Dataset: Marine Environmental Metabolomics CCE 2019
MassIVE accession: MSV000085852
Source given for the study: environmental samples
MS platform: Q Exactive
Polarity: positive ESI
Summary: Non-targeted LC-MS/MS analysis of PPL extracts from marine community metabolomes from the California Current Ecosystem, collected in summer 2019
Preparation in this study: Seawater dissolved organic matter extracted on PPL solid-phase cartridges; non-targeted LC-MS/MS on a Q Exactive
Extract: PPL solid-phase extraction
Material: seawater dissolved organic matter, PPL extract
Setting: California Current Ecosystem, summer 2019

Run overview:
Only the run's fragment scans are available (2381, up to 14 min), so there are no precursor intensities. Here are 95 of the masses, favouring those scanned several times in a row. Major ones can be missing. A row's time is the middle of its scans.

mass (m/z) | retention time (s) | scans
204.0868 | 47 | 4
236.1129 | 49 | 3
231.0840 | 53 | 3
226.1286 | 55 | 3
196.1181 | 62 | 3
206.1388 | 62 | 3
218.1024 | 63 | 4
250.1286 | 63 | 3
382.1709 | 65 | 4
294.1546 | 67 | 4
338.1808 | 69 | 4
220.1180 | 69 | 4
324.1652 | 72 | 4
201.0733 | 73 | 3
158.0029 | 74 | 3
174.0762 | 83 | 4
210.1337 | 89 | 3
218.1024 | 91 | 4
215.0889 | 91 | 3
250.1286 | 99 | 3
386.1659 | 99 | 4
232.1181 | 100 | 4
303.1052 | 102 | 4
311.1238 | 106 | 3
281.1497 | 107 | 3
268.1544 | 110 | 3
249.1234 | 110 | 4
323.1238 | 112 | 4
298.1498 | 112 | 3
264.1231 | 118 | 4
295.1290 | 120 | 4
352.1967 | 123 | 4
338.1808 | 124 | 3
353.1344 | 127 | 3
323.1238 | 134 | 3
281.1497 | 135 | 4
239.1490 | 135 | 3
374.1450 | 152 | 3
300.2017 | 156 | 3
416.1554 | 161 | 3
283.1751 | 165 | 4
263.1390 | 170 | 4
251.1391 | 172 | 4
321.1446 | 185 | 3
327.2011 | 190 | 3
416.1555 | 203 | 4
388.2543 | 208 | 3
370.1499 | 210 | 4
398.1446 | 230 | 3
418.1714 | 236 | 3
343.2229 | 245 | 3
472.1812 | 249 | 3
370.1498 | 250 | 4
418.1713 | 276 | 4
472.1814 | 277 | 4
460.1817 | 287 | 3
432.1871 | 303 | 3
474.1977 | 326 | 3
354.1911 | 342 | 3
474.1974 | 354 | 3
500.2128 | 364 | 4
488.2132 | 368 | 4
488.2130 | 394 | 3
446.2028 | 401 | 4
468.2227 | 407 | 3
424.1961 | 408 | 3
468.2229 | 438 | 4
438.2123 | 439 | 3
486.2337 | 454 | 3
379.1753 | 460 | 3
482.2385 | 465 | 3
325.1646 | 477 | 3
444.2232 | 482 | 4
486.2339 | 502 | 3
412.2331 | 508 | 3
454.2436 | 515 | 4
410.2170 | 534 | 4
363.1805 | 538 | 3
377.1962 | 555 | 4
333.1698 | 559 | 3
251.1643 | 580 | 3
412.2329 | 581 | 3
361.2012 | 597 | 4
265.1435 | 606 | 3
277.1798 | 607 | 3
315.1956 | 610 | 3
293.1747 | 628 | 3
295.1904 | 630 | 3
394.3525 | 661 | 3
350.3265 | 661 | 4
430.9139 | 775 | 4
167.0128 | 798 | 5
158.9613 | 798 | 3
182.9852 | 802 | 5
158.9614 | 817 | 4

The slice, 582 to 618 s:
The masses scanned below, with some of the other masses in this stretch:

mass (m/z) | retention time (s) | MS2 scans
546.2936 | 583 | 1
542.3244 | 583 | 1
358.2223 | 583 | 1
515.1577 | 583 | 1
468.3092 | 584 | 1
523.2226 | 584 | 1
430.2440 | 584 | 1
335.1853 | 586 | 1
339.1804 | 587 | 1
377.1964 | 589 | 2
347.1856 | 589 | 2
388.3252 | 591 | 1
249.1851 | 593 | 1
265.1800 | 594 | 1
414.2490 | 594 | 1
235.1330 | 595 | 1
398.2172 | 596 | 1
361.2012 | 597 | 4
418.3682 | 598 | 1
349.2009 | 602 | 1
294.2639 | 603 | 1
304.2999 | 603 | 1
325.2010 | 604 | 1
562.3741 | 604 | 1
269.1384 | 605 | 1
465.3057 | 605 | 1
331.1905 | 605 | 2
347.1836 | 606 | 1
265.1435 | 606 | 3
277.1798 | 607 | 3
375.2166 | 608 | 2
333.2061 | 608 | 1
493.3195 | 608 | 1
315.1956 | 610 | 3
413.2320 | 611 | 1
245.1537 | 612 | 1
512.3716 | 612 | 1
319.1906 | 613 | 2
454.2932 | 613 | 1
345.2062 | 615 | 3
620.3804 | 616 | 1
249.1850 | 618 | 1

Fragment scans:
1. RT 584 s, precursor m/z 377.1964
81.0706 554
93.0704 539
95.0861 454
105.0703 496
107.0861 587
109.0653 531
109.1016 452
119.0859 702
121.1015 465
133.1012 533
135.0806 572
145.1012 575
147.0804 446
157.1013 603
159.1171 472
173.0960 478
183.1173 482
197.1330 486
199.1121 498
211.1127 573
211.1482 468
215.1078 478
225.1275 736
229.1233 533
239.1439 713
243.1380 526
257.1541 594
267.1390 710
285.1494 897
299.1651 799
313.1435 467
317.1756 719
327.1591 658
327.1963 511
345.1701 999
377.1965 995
The ion is C21H29O6+. (p = 1.00).
Peaks: m/z 377.1965 C21H29O6+ precursor; m/z 345.1701 C20H25O5+ (loss of CH4O); m/z 317.1756 C19H25O4+ (loss of C2H4O2); m/z 313.1435 C19H21O4+; m/z 299.1651 C19H23O3+ (loss of C2H6O3); m/z 285.1494 C18H21O3+ (loss of C3H8O3); m/z 267.1390 C18H19O2+; m/z 257.1541 C17H21O2+; m/z 243.1380 C16H19O2+; m/z 239.1439 C17H19O+; m/z 229.1233 C15H17O2+; m/z 225.1275 C16H17O+; m/z 215.1078 C14H15O2+; m/z 211.1482 C16H19+; m/z 211.1127 C15H15O+; m/z 199.1121 C14H15O+; m/z 197.1330 C15H17+; m/z 183.1173 C14H15+; m/z 173.0960 C12H13O+; m/z 159.1171 C12H15+; m/z 157.1013 C12H13+; m/z 147.0804 C10H11O+; m/z 145.1012 C11H13+; m/z 135.0806 C9H11O+; m/z 133.1012 C10H13+; m/z 121.1015 C9H13+; m/z 119.0859 C9H11+; m/z 109.1016 C8H13+; m/z 109.0653 C7H9O+; m/z 107.0861 C8H11+; m/z 105.0703 C8H9+; m/z 95.0861 C7H11+; m/z 93.0704 C7H9+; m/z 81.0706 C6H9+

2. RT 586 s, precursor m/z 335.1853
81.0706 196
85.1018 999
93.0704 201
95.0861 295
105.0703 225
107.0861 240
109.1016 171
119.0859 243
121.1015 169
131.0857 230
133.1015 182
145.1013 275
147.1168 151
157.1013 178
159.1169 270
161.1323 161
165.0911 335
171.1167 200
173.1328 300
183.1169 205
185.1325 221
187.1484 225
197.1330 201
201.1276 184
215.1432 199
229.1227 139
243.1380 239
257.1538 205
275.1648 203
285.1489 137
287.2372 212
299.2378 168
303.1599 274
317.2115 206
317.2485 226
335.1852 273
The ion is C19H27O5+. (p = 0.99).
Peaks: m/z 335.1852 C19H27O5+ precursor; m/z 303.1599 C18H23O4+ (loss of CH4O); m/z 285.1489 C18H21O3+; m/z 275.1648 C17H23O3+ (loss of C2H4O2); m/z 257.1538 C17H21O2+ (loss of C2H6O3); m/z 243.1380 C16H19O2+ (loss of C3H8O3); m/z 229.1227 C15H17O2+; m/z 215.1432 C15H19O+; m/z 201.1276 C14H17O+; m/z 197.1330 C15H17+; m/z 187.1484 C14H19+; m/z 185.1325 C14H17+; m/z 183.1169 C14H15+; m/z 173.1328 C13H17+; m/z 171.1167 C13H15+; m/z 165.0911 C10H13O2+; m/z 161.1323 C12H17+; m/z 159.1169 C12H15+; m/z 157.1013 C12H13+; m/z 147.1168 C11H15+; m/z 145.1013 C11H13+; m/z 133.1015 C10H13+; m/z 131.0857 C10H11+; m/z 121.1015 C9H13+; m/z 119.0859 C9H11+; m/z 109.1016 C8H13+; m/z 107.0861 C8H11+; m/z 105.0703 C8H9+; m/z 95.0861 C7H11+; m/z 93.0704 C7H9+; m/z 85.1018 C6H13+; m/z 81.0706 C6H9+

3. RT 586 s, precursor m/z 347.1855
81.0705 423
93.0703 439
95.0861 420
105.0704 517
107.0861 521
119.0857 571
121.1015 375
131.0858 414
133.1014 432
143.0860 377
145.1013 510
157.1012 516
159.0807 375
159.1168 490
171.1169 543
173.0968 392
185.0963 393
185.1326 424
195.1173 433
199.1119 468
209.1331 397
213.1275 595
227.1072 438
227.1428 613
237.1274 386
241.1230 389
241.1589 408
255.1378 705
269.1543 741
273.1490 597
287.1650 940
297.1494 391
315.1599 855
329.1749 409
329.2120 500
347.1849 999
The ion is C20H27O5+. (p = 1.00).
Peaks: m/z 347.1849 C20H27O5+ precursor; m/z 329.1749 C20H25O4+ (loss of H2O); m/z 315.1599 C19H23O4+ (loss of CH4O); m/z 297.1494 C19H21O3+; m/z 287.1650 C18H23O3+ (loss of C2H4O2); m/z 273.1490 C17H21O3+ (loss of C3H6O2); m/z 269.1543 C18H21O2+ (loss of C2H6O3); m/z 255.1378 C17H19O2+ (loss of C3H8O3); m/z 241.1589 C17H21O+; m/z 241.1230 C16H17O2+; m/z 237.1274 C17H17O+; m/z 227.1428 C16H19O+; m/z 227.1072 C15H15O2+; m/z 213.1275 C15H17O+; m/z 209.1331 C16H17+; m/z 199.1119 C14H15O+; m/z 195.1173 C15H15+; m/z 185.1326 C14H17+; m/z 185.0963 C13H13O+; m/z 173.0968 C12H13O+; m/z 171.1169 C13H15+; m/z 159.1168 C12H15+; m/z 159.0807 C11H11O+; m/z 157.1012 C12H13+; m/z 145.1013 C11H13+; m/z 143.0860 C11H11+; m/z 133.1014 C10H13+; m/z 131.0858 C10H11+; m/z 121.1015 C9H13+; m/z 119.0857 C9H11+; m/z 107.0861 C8H11+; m/z 105.0704 C8H9+; m/z 95.0861 C7H11+; m/z 93.0703 C7H9+; m/z 81.0705 C6H9+

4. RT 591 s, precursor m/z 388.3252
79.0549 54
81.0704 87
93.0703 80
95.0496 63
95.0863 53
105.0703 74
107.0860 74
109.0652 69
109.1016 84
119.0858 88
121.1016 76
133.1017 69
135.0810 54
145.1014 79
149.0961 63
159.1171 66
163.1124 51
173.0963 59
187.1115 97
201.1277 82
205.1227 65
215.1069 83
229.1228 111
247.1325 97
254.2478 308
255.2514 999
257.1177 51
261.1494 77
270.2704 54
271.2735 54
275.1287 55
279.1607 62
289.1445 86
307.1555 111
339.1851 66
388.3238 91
Low-mass fragments fit 173.0963 C12H13O+, 163.1124 C11H15O+, 159.1171 C12H15+, 149.0961 C10H13O+, 145.1014 C11H13+, 135.0810 C9H11O+, 133.1017 C10H13+, 121.1016 C9H13+, 119.0858 C9H11+, 109.1016 C8H13+, 109.0652 C7H9O+, 107.0860 C8H11+, 105.0703 C8H9+, 95.0863 C7H11+, 95.0496 C6H7O+, 93.0703 C7H9+, 81.0704 C6H9+, 79.0549 C6H7+. No formula scored well. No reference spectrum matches.

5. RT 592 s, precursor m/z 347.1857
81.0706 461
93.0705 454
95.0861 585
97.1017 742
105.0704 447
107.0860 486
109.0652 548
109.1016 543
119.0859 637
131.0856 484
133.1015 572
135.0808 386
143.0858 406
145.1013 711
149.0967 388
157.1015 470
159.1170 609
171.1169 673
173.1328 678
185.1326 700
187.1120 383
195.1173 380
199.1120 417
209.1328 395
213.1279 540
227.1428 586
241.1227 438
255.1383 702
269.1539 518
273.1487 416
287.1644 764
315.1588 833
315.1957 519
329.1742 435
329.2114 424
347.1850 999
The ion is C20H27O5+. (p = 0.99).
Peaks: m/z 347.1850 C20H27O5+ precursor; m/z 287.1644 C18H23O3+ (loss of C2H4O2); m/z 273.1487 C17H21O3+ (loss of C3H6O2); m/z 269.1539 C18H21O2+ (loss of C2H6O3); m/z 255.1383 C17H19O2+ (loss of C3H8O3); m/z 241.1227 C16H17O2+; m/z 227.1428 C16H19O+; m/z 213.1279 C15H17O+; m/z 209.1328 C16H17+; m/z 199.1120 C14H15O+; m/z 195.1173 C15H15+; m/z 187.1120 C13H15O+; m/z 185.1326 C14H17+; m/z 173.1328 C13H17+; m/z 171.1169 C13H15+; m/z 159.1170 C12H15+; m/z 157.1015 C12H13+; m/z 149.0967 C10H13O+; m/z 145.1013 C11H13+; m/z 143.0858 C11H11+; m/z 135.0808 C9H11O+; m/z 133.1015 C10H13+; m/z 131.0856 C10H11+; m/z 119.0859 C9H11+; m/z 109.1016 C8H13+; m/z 109.0652 C7H9O+; m/z 107.0860 C8H11+; m/z 105.0704 C8H9+; m/z 97.1017 C7H13+; m/z 95.0861 C7H11+; m/z 93.0705 C7H9+; m/z 81.0706 C6H9+

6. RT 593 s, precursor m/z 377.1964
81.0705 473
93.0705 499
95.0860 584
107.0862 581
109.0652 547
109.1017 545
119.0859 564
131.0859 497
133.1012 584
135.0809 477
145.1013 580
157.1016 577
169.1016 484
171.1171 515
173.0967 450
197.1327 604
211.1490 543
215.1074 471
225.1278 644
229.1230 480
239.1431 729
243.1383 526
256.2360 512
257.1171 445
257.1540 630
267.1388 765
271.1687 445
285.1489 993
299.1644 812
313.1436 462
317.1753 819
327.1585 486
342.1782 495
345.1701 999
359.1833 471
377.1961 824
Ion C21H29O6+, likely [M+H]+ of C21H28O6; structure open. (p = 0.86).
Peaks: m/z 377.1961 C21H29O6+ precursor; m/z 345.1701 C20H25O5+ (loss of CH4O); m/z 317.1753 C19H25O4+ (loss of C2H4O2); m/z 313.1436 C19H21O4+; m/z 299.1644 C19H23O3+ (loss of C2H6O3); m/z 285.1489 C18H21O3+ (loss of C3H8O3); m/z 267.1388 C18H19O2+; m/z 257.1540 C17H21O2+; m/z 257.1171 C16H17O3+; m/z 243.1383 C16H19O2+; m/z 239.1431 C17H19O+; m/z 229.1230 C15H17O2+; m/z 225.1278 C16H17O+; m/z 215.1074 C14H15O2+; m/z 211.1490 C16H19+; m/z 197.1327 C15H17+; m/z 173.0967 C12H13O+; m/z 171.1171 C13H15+; m/z 169.1016 C13H13+; m/z 157.1016 C12H13+; m/z 145.1013 C11H13+; m/z 135.0809 C9H11O+; m/z 133.1012 C10H13+; m/z 131.0859 C10H11+; m/z 119.0859 C9H11+; m/z 109.1017 C8H13+; m/z 109.0652 C7H9O+; m/z 107.0862 C8H11+; m/z 95.0860 C7H11+; m/z 93.0705 C7H9+; m/z 81.0705 C6H9+

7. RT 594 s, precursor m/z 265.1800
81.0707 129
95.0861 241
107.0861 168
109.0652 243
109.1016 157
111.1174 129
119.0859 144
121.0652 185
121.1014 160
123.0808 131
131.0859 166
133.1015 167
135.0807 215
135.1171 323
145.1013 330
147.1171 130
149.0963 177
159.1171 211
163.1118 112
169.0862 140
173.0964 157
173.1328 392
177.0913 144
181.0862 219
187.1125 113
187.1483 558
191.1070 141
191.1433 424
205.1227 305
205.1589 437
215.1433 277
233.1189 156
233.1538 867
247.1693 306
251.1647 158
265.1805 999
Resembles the [M+H-2H2O]+ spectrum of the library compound (COC(=O)C1=CC(O)C23OOC1CC2(C)CCC3C(C)C, m/z 261.1485); the precursor differs by +H4. Ion formula C16H25O3+. The formula is firmer than the structure.
Peaks: m/z 265.1805 C16H25O3+ precursor; m/z 251.1647 C15H23O3+ (loss of CH2); m/z 247.1693 C16H23O2+ (loss of H2O); m/z 233.1538 C15H21O2+ (loss of CH4O); m/z 215.1433 C15H19O+; m/z 205.1589 C14H21O+ (loss of C2H4O2); m/z 191.1433 C13H19O+ (loss of C3H6O2); m/z 191.1070 C12H15O2+ (loss of C4H10O); m/z 187.1483 C14H19+ (loss of C2H6O3); m/z 187.1125 C13H15O+; m/z 177.0913 C11H13O2+ (loss of C5H12O); m/z 173.1328 C13H17+ (loss of C3H8O3); m/z 163.1118 C11H15O+; m/z 159.1171 C12H15+; m/z 149.0963 C10H13O+; m/z 147.1171 C11H15+; m/z 145.1013 C11H13+; m/z 135.1171 C10H15+; m/z 135.0807 C9H11O+; m/z 133.1015 C10H13+; m/z 131.0859 C10H11+; m/z 123.0808 C8H11O+; m/z 121.1014 C9H13+; m/z 119.0859 C9H11+; m/z 111.1174 C8H15+; m/z 109.1016 C8H13+; m/z 109.0652 C7H9O+; m/z 107.0861 C8H11+; m/z 95.0861 C7H11+; m/z 81.0707 C6H9+

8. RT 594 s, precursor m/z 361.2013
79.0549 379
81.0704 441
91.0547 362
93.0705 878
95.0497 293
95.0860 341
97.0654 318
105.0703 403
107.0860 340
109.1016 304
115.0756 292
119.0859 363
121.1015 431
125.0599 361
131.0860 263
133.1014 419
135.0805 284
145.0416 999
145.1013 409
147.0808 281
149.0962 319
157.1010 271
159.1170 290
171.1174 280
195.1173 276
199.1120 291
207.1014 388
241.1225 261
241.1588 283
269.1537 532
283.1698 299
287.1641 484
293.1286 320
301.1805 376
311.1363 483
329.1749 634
Neutral losses: CH4O to 329.1749, C2H4O2 to 301.1805. Low-mass fragments fit 171.1174 C13H15+, 159.1170 C12H15+, 149.0962 C10H13O+, 145.1013 C11H13+, 135.0805 C9H11O+, 133.1014 C10H13+, 131.0860 C10H11+, 125.0599 C7H9O2+, 121.1015 C9H13+, 119.0859 C9H11+, 115.0756 C6H11O2+, 109.1016 C8H13+, 107.0860 C8H11+, 105.0703 C8H9+, 97.0654 C6H9O+, 95.0860 C7H11+, 95.0497 C6H7O+, 93.0705 C7H9+, 91.0547 C7H7+, 81.0704 C6H9+, 79.0549 C6H7+. Commonly read as 91.0547 (benzyl or tropylium), though other structures fit. No formula scored well. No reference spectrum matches.

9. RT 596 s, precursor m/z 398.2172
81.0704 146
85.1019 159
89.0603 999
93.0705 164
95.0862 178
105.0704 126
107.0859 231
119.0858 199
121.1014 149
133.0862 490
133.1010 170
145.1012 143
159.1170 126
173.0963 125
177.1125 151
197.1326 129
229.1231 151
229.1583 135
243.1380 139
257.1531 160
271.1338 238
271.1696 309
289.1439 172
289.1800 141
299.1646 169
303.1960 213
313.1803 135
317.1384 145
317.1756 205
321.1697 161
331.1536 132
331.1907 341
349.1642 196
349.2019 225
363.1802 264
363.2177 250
Tentative composition C20H32NO7+. (p = 0.59).
Peaks: m/z 321.1697 C18H25O5+ (loss of C2H7NO2); m/z 317.1756 C19H25O4+; m/z 317.1384 C18H21O5+; m/z 303.1960 C19H27O3+ (loss of CH5NO4); m/z 299.1646 C19H23O3+; m/z 289.1800 C18H25O3+; m/z 289.1439 C17H21O4+; m/z 271.1696 C18H23O2+; m/z 271.1338 C17H19O3+; m/z 197.1326 C15H17+; m/z 177.1125 C8H17O4+; m/z 173.0963 C12H13O+; m/z 159.1170 C12H15+; m/z 145.1012 C11H13+; m/z 133.1010 C10H13+; m/z 133.0862 C6H13O3+; m/z 121.1014 C9H13+; m/z 119.0858 C9H11+; m/z 107.0859 C8H11+; m/z 105.0704 C8H9+; m/z 95.0862 C7H11+; m/z 93.0705 C7H9+; m/z 89.0603 C4H9O2+; m/z 85.1019 C6H13+; m/z 81.0704 C6H9+

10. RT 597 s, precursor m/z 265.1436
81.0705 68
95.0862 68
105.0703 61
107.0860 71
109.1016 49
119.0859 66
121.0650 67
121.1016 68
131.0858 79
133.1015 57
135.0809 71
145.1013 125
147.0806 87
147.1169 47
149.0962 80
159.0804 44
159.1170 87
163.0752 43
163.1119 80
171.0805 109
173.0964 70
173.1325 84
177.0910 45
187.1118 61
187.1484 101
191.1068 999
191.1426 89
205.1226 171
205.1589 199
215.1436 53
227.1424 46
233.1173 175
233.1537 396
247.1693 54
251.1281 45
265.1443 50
Ion C15H21O4+, likely [M+H]+ of C15H20O4; structure open. (p = 0.88).
Peaks: m/z 265.1443 C15H21O4+ precursor; m/z 251.1281 C14H19O4+ (loss of CH2); m/z 233.1173 C14H17O3+ (loss of CH4O); m/z 205.1226 C13H17O2+ (loss of C2H4O2); m/z 191.1068 C12H15O2+ (loss of C3H6O2); m/z 187.1484 C14H19+ (loss of CH2O4); m/z 187.1118 C13H15O+ (loss of C2H6O3); m/z 177.0910 C11H13O2+ (loss of C4H8O2); m/z 173.1325 C13H17+ (loss of C2H4O4); m/z 173.0964 C12H13O+ (loss of C3H8O3); m/z 171.0805 C12H11O+; m/z 163.1119 C11H15O+; m/z 163.0752 C10H11O2+; m/z 159.1170 C12H15+; m/z 159.0804 C11H11O+; m/z 149.0962 C10H13O+; m/z 147.1169 C11H15+; m/z 147.0806 C10H11O+; m/z 145.1013 C11H13+; m/z 135.0809 C9H11O+; m/z 133.1015 C10H13+; m/z 131.0858 C10H11+; m/z 121.1016 C9H13+; m/z 121.0650 C8H9O+; m/z 119.0859 C9H11+; m/z 109.1016 C8H13+; m/z 107.0860 C8H11+; m/z 105.0703 C8H9+; m/z 95.0862 C7H11+; m/z 81.0705 C6H9+

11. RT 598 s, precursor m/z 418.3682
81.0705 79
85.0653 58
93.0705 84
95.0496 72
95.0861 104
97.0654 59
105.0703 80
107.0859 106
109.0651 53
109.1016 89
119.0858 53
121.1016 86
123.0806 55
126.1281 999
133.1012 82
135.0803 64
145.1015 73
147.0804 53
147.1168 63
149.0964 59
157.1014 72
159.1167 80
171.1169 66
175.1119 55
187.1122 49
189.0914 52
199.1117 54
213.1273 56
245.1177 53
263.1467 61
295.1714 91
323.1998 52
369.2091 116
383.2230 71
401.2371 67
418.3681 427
Tentative composition C27H48NO2+. (p = 0.85).
Peaks: m/z 418.3681 C27H48NO2+ precursor; m/z 213.1273 C15H17O+; m/z 199.1117 C14H15O+; m/z 189.0914 C12H13O2+; m/z 187.1122 C13H15O+; m/z 175.1119 C12H15O+; m/z 171.1169 C13H15+; m/z 159.1167 C12H15+; m/z 157.1014 C12H13+; m/z 149.0964 C10H13O+; m/z 147.1168 C11H15+; m/z 147.0804 C10H11O+; m/z 145.1015 C11H13+; m/z 135.0803 C9H11O+; m/z 133.1012 C10H13+; m/z 126.1281 C8H16N+; m/z 123.0806 C8H11O+; m/z 121.1016 C9H13+; m/z 119.0858 C9H11+; m/z 109.1016 C8H13+; m/z 109.0651 C7H9O+; m/z 107.0859 C8H11+; m/z 105.0703 C8H9+; m/z 97.0654 C6H9O+; m/z 95.0861 C7H11+; m/z 95.0496 C6H7O+; m/z 93.0705 C7H9+; m/z 85.0653 C5H9O+; m/z 81.0705 C6H9+

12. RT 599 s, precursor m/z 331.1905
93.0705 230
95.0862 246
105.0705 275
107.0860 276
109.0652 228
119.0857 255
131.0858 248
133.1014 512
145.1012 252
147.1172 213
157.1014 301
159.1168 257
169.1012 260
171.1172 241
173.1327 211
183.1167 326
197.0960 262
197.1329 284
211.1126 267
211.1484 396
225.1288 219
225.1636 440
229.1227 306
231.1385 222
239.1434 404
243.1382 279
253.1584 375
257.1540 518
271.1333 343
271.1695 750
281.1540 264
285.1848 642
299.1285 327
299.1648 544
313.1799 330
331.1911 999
The ion is C20H27O4+. (p = 1.00).
Peaks: m/z 331.1911 C20H27O4+ precursor; m/z 313.1799 C20H25O3+ (loss of H2O); m/z 299.1648 C19H23O3+ (loss of CH4O); m/z 285.1848 C19H25O2+ (loss of CH2O2); m/z 281.1540 C19H21O2+; m/z 271.1695 C18H23O2+ (loss of C2H4O2); m/z 271.1333 C17H19O3+ (loss of C3H8O); m/z 257.1540 C17H21O2+ (loss of C3H6O2); m/z 243.1382 C16H19O2+ (loss of C4H8O2); m/z 239.1434 C17H19O+ (loss of C3H8O3); m/z 231.1385 C15H19O2+; m/z 229.1227 C15H17O2+; m/z 225.1636 C17H21+; m/z 225.1288 C16H17O+; m/z 211.1484 C16H19+; m/z 211.1126 C15H15O+; m/z 197.1329 C15H17+; m/z 197.0960 C14H13O+; m/z 183.1167 C14H15+; m/z 173.1327 C13H17+; m/z 171.1172 C13H15+; m/z 169.1012 C13H13+; m/z 159.1168 C12H15+; m/z 157.1014 C12H13+; m/z 147.1172 C11H15+; m/z 145.1012 C11H13+; m/z 133.1014 C10H13+; m/z 131.0858 C10H11+; m/z 119.0857 C9H11+; m/z 109.0652 C7H9O+; m/z 107.0860 C8H11+; m/z 105.0705 C8H9+; m/z 95.0862 C7H11+; m/z 93.0705 C7H9+

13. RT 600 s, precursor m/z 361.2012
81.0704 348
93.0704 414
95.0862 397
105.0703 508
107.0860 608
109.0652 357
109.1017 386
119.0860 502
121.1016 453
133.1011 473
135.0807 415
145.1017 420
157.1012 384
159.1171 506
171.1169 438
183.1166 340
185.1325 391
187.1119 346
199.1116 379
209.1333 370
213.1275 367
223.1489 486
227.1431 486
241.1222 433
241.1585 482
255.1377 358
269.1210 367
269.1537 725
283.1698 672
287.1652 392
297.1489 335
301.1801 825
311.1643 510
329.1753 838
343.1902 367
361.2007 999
The ion is C21H29O5+. (p = 1.00).
Peaks: m/z 361.2007 C21H29O5+ precursor; m/z 329.1753 C20H25O4+ (loss of CH4O); m/z 311.1643 C20H23O3+; m/z 301.1801 C19H25O3+ (loss of C2H4O2); m/z 297.1489 C19H21O3+; m/z 287.1652 C18H23O3+ (loss of C3H6O2); m/z 283.1698 C19H23O2+ (loss of C2H6O3); m/z 269.1537 C18H21O2+ (loss of C3H8O3); m/z 241.1585 C17H21O+; m/z 241.1222 C16H17O2+; m/z 227.1431 C16H19O+; m/z 223.1489 C17H19+; m/z 213.1275 C15H17O+; m/z 209.1333 C16H17+; m/z 199.1116 C14H15O+; m/z 187.1119 C13H15O+; m/z 185.1325 C14H17+; m/z 183.1166 C14H15+; m/z 171.1169 C13H15+; m/z 159.1171 C12H15+; m/z 157.1012 C12H13+; m/z 145.1017 C11H13+; m/z 135.0807 C9H11O+; m/z 133.1011 C10H13+; m/z 121.1016 C9H13+; m/z 119.0860 C9H11+; m/z 109.1017 C8H13+; m/z 109.0652 C7H9O+; m/z 107.0860 C8H11+; m/z 105.0703 C8H9+; m/z 95.0862 C7H11+; m/z 93.0704 C7H9+; m/z 81.0704 C6H9+

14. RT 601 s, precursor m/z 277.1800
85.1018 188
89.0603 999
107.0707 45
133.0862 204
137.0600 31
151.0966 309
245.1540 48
Ion C17H25O3+, likely [M+H]+ of C17H24O3; structure open. (p = 0.78).
Peaks: m/z 245.1540 C16H21O2+ (loss of CH4O); m/z 107.0707 C4H11O3+; m/z 85.1018 C6H13+

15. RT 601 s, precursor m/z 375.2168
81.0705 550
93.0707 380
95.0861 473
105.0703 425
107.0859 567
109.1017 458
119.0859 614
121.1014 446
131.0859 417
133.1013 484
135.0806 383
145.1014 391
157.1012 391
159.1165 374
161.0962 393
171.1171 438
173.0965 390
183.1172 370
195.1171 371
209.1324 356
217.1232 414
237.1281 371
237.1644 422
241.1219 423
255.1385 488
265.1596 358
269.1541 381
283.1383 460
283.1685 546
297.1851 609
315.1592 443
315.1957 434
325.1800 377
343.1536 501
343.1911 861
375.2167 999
The ion is C22H31O5+. (p = 1.00).
Peaks: m/z 375.2167 C22H31O5+ precursor; m/z 343.1911 C21H27O4+ (loss of CH4O); m/z 325.1800 C21H25O3+; m/z 315.1957 C20H27O3+ (loss of C2H4O2); m/z 315.1592 C19H23O4+ (loss of C3H8O); m/z 297.1851 C20H25O2+ (loss of C2H6O3); m/z 269.1541 C18H21O2+; m/z 265.1596 C19H21O+; m/z 255.1385 C17H19O2+; m/z 237.1644 C18H21+; m/z 217.1232 C14H17O2+; m/z 209.1324 C16H17+; m/z 195.1171 C15H15+; m/z 183.1172 C14H15+; m/z 173.0965 C12H13O+; m/z 171.1171 C13H15+; m/z 161.0962 C11H13O+; m/z 159.1165 C12H15+; m/z 157.1012 C12H13+; m/z 145.1014 C11H13+; m/z 135.0806 C9H11O+; m/z 133.1013 C10H13+; m/z 131.0859 C10H11+; m/z 121.1014 C9H13+; m/z 119.0859 C9H11+; m/z 109.1017 C8H13+; m/z 107.0859 C8H11+; m/z 105.0703 C8H9+; m/z 95.0861 C7H11+; m/z 93.0707 C7H9+; m/z 81.0705 C6H9+

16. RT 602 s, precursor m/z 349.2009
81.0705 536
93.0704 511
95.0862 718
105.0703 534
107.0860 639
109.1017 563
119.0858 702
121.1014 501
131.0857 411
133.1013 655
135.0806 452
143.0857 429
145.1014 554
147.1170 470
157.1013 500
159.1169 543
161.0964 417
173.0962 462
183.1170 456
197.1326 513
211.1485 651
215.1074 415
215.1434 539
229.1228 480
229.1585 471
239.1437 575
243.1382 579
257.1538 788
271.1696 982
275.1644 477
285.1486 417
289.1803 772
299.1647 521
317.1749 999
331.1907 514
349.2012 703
The ion is C20H29O5+. (p = 1.00).
Peaks: m/z 349.2012 C20H29O5+ precursor; m/z 331.1907 C20H27O4+ (loss of H2O); m/z 317.1749 C19H25O4+ (loss of CH4O); m/z 299.1647 C19H23O3+; m/z 289.1803 C18H25O3+ (loss of C2H4O2); m/z 285.1486 C18H21O3+; m/z 275.1644 C17H23O3+ (loss of C3H6O2); m/z 271.1696 C18H23O2+ (loss of C2H6O3); m/z 257.1538 C17H21O2+ (loss of C3H8O3); m/z 243.1382 C16H19O2+; m/z 239.1437 C17H19O+; m/z 229.1585 C16H21O+; m/z 229.1228 C15H17O2+; m/z 215.1434 C15H19O+; m/z 215.1074 C14H15O2+; m/z 211.1485 C16H19+; m/z 197.1326 C15H17+; m/z 183.1170 C14H15+; m/z 173.0962 C12H13O+; m/z 161.0964 C11H13O+; m/z 159.1169 C12H15+; m/z 157.1013 C12H13+; m/z 147.1170 C11H15+; m/z 145.1014 C11H13+; m/z 143.0857 C11H11+; m/z 135.0806 C9H11O+; m/z 133.1013 C10H13+; m/z 131.0857 C10H11+; m/z 121.1014 C9H13+; m/z 119.0858 C9H11+; m/z 109.1017 C8H13+; m/z 107.0860 C8H11+; m/z 105.0703 C8H9+; m/z 95.0862 C7H11+; m/z 93.0704 C7H9+; m/z 81.0705 C6H9+

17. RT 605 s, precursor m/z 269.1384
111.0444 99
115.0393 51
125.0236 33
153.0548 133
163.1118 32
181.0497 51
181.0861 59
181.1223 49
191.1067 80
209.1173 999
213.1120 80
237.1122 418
The ion is C14H21O5+. (p = 1.00).
Peaks: m/z 237.1122 C13H17O4+ (loss of CH4O); m/z 213.1120 C11H17O4+ (loss of C3H4O); m/z 209.1173 C12H17O3+ (loss of C2H4O2); m/z 191.1067 C12H15O2+ (loss of C2H6O3); m/z 181.1223 C11H17O2+ (loss of C3H4O3); m/z 181.0861 C10H13O3+ (loss of C4H8O2); m/z 181.0497 C9H9O4+ (loss of C5H12O); m/z 153.0548 C8H9O3+; m/z 115.0393 C5H7O3+; m/z 111.0444 C6H7O2+

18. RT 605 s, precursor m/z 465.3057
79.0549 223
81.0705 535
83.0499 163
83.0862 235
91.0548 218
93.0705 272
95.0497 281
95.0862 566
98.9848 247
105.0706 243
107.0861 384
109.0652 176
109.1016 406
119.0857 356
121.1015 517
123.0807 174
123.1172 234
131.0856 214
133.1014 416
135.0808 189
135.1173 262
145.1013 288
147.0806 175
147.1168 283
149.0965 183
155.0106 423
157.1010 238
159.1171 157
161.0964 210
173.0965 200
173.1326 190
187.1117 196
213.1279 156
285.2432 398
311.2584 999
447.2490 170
Neutral losses: C6H12O6 to 285.2432. Ranked ion formulas (unconfirmed): C23H45O9+, score 0.78. If right, neutral C23H44O9, [M+H]+. Assuming C23H45O9+: fragments: 311.2584 C19H35O3+, 285.2432 C17H33O3+, 213.1279 C15H17O+, 187.1117 C13H15O+, 173.1326 C13H17+, 173.0965 C12H13O+, 161.0964 C11H13O+, 159.1171 C12H15+, 157.1010 C12H13+, 149.0965 C10H13O+, 147.1168 C11H15+, 147.0806 C10H11O+, 145.1013 C11H13+, 135.1173 C10H15+, 135.0808 C9H11O+, 133.1014 C10H13+, 131.0856 C10H11+, 123.1172 C9H15+, 123.0807 C8H11O+, 121.1015 C9H13+, 119.0857 C9H11+, 109.1016 C8H13+, 109.0652 C7H9O+, 107.0861 C8H11+, 105.0706 C8H9+, 95.0862 C7H11+, 95.0497 C6H7O+, 93.0705 C7H9+, 91.0548 C7H7+, 83.0862 C6H11+, 83.0499 C5H7O+, 81.0705 C6H9+, 79.0549 C6H7+. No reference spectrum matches.

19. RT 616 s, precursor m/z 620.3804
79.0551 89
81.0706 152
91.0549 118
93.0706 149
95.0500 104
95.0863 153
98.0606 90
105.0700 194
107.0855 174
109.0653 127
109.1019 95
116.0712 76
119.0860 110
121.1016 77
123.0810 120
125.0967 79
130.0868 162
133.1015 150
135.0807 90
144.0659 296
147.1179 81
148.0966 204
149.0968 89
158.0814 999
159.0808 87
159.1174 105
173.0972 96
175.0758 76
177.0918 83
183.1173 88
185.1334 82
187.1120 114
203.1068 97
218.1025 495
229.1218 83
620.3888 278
Low-mass fragments fit 159.1174 C12H15+, 158.0814 C7H12NO3+, 149.0968 C10H13O+, 144.0659 C6H10NO3+, 135.0807 C9H11O+, 133.1015 C10H13+, 130.0868 C6H12NO2+, 125.0967 C8H13O+, 123.0810 C8H11O+, 121.1016 C9H13+, 119.0860 C9H11+, 116.0712 C5H10NO2+, 109.1019 C8H13+, 109.0653 C7H9O+, 107.0855 C8H11+, 105.0700 C8H9+, 98.0606 C5H8NO+, 93.0706 C7H9+, 91.0549 C7H7+, 81.0706 C6H9+. Ranked ion formulas (unconfirmed): C34H54NO9+, score 0.41. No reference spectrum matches.

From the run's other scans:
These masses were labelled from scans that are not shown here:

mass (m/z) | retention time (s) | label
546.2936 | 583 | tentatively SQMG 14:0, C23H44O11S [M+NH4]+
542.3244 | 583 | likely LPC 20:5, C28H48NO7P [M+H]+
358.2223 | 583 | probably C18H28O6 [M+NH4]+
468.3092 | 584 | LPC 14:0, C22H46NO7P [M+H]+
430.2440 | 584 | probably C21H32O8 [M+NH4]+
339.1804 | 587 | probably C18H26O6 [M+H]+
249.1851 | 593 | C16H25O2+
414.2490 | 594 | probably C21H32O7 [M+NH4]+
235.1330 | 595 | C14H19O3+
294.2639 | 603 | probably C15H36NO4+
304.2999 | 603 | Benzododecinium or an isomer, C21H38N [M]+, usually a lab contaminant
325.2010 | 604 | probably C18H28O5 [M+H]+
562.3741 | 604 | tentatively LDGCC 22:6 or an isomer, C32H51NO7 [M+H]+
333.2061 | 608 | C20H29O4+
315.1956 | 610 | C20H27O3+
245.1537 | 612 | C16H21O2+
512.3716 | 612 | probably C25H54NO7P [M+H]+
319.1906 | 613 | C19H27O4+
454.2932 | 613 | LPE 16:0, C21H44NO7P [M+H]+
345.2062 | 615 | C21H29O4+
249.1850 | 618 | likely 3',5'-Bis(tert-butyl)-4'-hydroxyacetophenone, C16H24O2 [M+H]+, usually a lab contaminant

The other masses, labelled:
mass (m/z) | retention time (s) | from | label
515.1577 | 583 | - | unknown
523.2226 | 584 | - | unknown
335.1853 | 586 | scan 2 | C19H27O5+
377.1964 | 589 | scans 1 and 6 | probably C21H28O6 [M+H]+
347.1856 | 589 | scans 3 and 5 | C20H27O5+
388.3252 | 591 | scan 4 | unknown
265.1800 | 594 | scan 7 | C16H25O3+
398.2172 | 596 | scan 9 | tentatively C20H32NO7+
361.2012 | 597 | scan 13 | C21H29O5+
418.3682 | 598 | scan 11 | tentatively C27H48NO2+
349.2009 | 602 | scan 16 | C20H29O5+
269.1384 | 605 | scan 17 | C14H21O5+
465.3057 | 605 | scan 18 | unknown
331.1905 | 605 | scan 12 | C20H27O4+
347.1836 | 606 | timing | probably [M+Na]+ of the molecule that gives 325.2010 (C18H28O5)
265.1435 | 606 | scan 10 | probably C15H20O4 [M+H]+
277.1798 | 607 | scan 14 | probably C17H24O3 [M+H]+
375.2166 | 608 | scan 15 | C22H31O5+
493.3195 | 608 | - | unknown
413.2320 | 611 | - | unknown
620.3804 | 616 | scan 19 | unknown

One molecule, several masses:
- At 604 s, 2 masses probably come from one molecule, C18H28O5: 325.2010 [M+H]+ and 347.1836 [M+Na]+.